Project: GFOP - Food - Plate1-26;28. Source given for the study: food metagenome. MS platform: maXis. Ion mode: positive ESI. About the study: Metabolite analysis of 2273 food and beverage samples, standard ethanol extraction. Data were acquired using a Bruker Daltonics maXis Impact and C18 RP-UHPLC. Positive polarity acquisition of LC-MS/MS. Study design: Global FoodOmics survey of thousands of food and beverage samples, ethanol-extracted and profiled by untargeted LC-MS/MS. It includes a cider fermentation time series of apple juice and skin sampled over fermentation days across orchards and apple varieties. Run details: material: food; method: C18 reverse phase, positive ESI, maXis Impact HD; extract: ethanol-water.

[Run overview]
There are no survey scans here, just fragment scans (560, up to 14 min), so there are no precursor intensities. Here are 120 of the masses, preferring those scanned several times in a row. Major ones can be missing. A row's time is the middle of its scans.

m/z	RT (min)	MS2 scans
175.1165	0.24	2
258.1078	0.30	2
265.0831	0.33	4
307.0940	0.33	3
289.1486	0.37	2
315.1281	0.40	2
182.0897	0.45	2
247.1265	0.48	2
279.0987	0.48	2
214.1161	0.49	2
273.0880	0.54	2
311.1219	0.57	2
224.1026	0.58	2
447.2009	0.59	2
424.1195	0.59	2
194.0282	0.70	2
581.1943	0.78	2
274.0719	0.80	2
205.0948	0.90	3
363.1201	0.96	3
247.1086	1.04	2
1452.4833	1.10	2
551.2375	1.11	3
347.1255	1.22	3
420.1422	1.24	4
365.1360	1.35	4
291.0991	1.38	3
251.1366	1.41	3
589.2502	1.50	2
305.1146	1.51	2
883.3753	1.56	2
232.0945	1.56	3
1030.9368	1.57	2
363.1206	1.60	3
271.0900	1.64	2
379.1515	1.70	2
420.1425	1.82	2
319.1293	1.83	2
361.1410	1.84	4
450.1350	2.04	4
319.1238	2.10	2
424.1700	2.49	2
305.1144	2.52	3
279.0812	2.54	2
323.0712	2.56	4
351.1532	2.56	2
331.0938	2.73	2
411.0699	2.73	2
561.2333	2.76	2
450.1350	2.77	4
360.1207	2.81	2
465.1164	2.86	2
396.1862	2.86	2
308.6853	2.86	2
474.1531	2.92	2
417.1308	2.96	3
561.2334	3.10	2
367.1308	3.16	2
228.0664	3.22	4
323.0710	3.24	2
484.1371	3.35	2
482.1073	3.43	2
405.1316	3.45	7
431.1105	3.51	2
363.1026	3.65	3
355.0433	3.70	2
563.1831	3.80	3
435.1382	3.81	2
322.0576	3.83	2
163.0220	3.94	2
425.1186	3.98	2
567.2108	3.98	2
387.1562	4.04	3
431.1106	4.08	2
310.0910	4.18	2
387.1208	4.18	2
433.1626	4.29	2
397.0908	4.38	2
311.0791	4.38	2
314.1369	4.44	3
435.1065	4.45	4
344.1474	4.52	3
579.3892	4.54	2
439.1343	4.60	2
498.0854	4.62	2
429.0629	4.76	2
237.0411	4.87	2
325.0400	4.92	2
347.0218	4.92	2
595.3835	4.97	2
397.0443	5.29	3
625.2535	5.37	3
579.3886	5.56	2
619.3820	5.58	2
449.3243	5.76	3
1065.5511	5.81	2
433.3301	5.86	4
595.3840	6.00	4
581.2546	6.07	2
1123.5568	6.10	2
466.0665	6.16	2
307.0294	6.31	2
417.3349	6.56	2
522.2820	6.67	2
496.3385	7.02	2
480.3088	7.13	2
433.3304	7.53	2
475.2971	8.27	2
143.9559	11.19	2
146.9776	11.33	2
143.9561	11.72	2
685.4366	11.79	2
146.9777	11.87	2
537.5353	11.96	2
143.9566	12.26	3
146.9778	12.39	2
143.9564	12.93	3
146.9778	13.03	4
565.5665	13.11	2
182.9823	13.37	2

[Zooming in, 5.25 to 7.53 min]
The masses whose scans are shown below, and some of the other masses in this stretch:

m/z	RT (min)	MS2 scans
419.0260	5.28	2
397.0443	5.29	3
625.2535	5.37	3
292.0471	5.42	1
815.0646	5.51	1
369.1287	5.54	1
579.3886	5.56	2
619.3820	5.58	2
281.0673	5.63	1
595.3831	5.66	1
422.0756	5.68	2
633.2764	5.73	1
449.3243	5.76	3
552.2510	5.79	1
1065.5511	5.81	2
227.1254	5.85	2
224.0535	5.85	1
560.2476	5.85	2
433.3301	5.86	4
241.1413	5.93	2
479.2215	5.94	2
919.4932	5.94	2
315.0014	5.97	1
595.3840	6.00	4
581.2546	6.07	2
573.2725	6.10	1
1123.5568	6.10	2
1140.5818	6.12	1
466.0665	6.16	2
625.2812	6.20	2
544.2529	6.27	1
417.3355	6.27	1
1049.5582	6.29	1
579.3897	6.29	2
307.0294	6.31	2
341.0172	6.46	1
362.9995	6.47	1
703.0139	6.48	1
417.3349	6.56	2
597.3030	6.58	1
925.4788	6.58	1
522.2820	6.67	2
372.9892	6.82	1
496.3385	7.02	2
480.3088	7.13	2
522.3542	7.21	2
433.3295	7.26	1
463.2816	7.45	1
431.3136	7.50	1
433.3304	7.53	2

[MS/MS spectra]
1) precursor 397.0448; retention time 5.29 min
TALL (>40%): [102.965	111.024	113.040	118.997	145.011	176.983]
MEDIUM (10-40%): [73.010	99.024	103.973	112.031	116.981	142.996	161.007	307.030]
No confident formula. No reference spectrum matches.

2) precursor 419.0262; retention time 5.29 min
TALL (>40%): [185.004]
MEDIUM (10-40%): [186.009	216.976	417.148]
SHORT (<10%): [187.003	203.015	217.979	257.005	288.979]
Candidate ion formulas, none certain: C16H11N4O8S+, score 0.20. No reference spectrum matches.

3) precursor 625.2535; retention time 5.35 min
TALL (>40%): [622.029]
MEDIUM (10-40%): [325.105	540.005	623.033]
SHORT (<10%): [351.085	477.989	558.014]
Best ion formula, uncertain: C36H37N2O8+. Much of the strong signal is not assigned to this ion.

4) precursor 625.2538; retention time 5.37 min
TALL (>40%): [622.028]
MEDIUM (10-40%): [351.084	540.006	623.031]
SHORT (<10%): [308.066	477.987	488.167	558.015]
Best ion formula, uncertain: C36H37N2O8+. Much of the strong signal is not assigned to this ion.

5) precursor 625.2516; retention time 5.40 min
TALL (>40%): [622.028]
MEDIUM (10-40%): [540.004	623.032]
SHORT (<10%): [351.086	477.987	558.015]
Best ion formula, uncertain: C36H37N2O8+. Much of the strong signal is not assigned to this ion.

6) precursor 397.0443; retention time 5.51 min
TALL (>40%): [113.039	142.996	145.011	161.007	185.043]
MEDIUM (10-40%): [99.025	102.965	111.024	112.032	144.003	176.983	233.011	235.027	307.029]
Candidate ion formulas, none certain: C17H12F3N2O4S+, score 0.12. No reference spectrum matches.

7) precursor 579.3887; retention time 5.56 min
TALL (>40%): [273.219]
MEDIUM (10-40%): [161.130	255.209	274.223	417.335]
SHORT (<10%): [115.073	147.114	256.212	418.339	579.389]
[M+H]+ of C33H54O8; a weak lead is Timosaponin a1, CC1CCC2(OC1)OC1CC3C4CCC5CC(OC6OC(CO)C(O)C(O)C6O)CCC5(C)C4CCC3(C)C1C2C or something close to it. A better scan would help confirm this.
Possible structures (probability): Timosaponin a1, CC1CCC2(OC1)OC1CC3C4CCC5CC(OC6OC(CO)C(O)C(O)C6O)CCC5(C)C4CCC3(C)C1C2C as [M+H]+ (16%) | Asparagoside B, CC(CCC1(O)OC2CC3C4CCC5CC(O)CCC5(C)C4CCC3(C)C2C1C)COC1OC(CO)C(O)C(O)C1O as [M+H-H2O]+ (6%) | none of these (78%)
Peak formulas, by exact mass: 579.389 = C33H55O8+ (precursor) | 417.335 = C27H45O3+ | 273.219 = C19H29O+ | 255.209 = C19H27+

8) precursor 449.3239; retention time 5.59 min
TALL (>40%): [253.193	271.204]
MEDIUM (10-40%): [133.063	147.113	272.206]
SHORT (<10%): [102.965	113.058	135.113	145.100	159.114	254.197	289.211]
Best ion formula, uncertain: C27H45O5+. This spectrum alone may not be enough to confirm it. Much of the strong signal is not assigned to this ion.

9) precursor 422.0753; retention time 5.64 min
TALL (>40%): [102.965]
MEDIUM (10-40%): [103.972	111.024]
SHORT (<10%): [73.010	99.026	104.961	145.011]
Candidate ion formulas, none certain: C19H15F3N3O3S+, score 0.12. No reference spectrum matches.

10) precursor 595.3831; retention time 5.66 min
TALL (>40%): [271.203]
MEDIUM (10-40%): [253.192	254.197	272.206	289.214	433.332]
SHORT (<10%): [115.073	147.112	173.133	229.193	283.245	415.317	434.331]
Precursor loses C6H10O5 to 433.332. By mass alone: 173.133 C13H17+. No confident formula. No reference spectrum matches.

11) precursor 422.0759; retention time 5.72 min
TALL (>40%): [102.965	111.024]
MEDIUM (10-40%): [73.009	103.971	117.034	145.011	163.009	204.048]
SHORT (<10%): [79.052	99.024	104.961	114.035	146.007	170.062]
Candidate ion formulas, none certain: C19H15F3N3O3S+, score 0.10. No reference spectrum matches.

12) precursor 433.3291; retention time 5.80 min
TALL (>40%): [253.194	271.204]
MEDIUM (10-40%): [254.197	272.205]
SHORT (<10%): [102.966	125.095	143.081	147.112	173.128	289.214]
Best ion formula, uncertain: C27H45O4+. A better scan would help confirm this.
Peak formulas, by exact mass: 289.214 = C19H29O2+ | 271.204 = C19H27O+ | 125.095 = C8H13O+

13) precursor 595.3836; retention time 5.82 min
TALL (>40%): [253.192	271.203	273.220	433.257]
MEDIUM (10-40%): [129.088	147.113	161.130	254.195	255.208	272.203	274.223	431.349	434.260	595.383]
No confident formula. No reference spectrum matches.

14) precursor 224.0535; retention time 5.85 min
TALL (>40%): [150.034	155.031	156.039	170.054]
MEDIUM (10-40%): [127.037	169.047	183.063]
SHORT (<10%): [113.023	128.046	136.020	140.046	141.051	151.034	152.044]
By mass alone: 152.044 C6H6N3O2+, 113.023 C5H5O3+. No confident formula. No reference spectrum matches.

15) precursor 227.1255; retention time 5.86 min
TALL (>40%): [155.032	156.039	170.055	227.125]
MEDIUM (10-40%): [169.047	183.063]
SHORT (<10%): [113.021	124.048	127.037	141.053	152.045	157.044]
By mass alone: 170.055 C6H8N3O3+, 152.045 C6H6N3O2+. No confident formula. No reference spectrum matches.

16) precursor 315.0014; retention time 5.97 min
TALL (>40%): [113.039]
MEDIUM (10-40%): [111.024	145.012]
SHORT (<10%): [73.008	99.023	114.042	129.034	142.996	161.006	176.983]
By mass alone: 113.039 C9H5+. Candidate ion formulas, none certain: C12H6F3N2O3S+, score 0.71. If right, neutral C12H5F3N2O3S, [M+H]+. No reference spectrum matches.

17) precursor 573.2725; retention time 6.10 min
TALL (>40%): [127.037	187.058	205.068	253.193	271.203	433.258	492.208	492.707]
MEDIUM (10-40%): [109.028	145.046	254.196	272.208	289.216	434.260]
No confident formula. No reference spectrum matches.

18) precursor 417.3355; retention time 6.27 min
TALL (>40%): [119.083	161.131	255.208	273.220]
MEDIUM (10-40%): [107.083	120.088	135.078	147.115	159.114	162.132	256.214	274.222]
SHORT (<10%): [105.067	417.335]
Best ion formula, uncertain: C27H45O3+. Possibly formed in the source. Much of the strong signal is not assigned to this ion.

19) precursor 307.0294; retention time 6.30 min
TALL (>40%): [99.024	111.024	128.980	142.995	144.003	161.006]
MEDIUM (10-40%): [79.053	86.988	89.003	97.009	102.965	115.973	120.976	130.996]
By mass alone: 79.053 C6H7+. No confident formula. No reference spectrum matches.

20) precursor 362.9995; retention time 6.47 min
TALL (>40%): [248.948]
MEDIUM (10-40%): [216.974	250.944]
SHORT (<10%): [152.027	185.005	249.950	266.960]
Likely inorganic or metal-containing ion.

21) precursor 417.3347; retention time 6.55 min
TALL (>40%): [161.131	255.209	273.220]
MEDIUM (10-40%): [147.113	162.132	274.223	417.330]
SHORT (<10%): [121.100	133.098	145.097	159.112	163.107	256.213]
Best ion formula, uncertain: C27H45O3+. Possibly formed in the source.
Peak formulas, by exact mass: 273.220 = C19H29O+ | 255.209 = C19H27+ | 121.100 = C9H13+

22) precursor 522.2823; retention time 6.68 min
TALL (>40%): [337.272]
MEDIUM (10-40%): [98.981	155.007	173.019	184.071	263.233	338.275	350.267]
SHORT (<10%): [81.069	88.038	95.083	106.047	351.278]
A weak lead: LPS 18:2, C24H44NO9P, [M+H]+. A better scan would help confirm this.
Peak formulas, by exact mass: 350.267 = C21H36NO3+ | 337.272 = C21H37O3+ | 81.069 = C6H9+

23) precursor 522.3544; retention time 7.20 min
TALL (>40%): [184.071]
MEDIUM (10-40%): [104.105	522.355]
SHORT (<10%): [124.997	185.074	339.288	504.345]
Ion formula C26H53NO7P+; adduct and structure open. A better scan would help confirm this.

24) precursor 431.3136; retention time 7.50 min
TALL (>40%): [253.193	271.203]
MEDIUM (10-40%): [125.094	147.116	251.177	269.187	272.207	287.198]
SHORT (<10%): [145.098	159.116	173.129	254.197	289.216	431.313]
By mass alone: 159.116 C12H15+, 147.116 C11H15+. No confident formula. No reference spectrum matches.

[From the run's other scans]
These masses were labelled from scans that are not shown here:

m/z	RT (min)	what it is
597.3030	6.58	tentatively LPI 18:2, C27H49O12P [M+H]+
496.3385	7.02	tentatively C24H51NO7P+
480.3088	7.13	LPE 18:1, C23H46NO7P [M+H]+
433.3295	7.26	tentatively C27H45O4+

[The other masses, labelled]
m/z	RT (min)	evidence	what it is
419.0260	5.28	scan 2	not assigned
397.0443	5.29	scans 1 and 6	not assigned
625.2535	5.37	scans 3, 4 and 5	tentatively C36H37N2O8+ (the spectrum may be mixed)
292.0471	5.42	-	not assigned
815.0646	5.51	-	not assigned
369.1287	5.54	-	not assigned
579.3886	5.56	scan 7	tentatively Timosaponin a1 or an isomer, C33H54O8 [M+H]+
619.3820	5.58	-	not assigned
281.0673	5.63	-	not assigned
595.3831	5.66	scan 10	not assigned
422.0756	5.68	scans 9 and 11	not assigned
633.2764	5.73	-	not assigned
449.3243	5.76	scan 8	tentatively C27H45O5+ (the spectrum may be mixed)
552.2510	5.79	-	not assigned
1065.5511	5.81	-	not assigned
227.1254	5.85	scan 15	not assigned
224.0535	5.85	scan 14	not assigned
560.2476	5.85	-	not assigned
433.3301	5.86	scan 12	tentatively C27H45O4+
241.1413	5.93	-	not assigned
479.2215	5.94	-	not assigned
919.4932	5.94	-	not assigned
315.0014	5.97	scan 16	not assigned
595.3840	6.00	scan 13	not assigned
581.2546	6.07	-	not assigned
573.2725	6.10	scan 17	not assigned
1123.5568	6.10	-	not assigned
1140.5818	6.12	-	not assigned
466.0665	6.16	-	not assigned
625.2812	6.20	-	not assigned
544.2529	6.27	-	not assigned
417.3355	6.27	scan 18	tentatively C27H45O3+ (the spectrum may be mixed)
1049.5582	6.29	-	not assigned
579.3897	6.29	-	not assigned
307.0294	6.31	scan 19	not assigned
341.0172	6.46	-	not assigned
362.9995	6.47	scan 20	probably an inorganic or metal-containing ion
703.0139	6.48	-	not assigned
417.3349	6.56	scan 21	tentatively C27H45O3+
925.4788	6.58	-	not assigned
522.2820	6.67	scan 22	tentatively LPS 18:2, C24H44NO9P [M+H]+
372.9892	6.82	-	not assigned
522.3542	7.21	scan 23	probably C26H53NO7P+
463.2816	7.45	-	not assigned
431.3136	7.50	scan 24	not assigned
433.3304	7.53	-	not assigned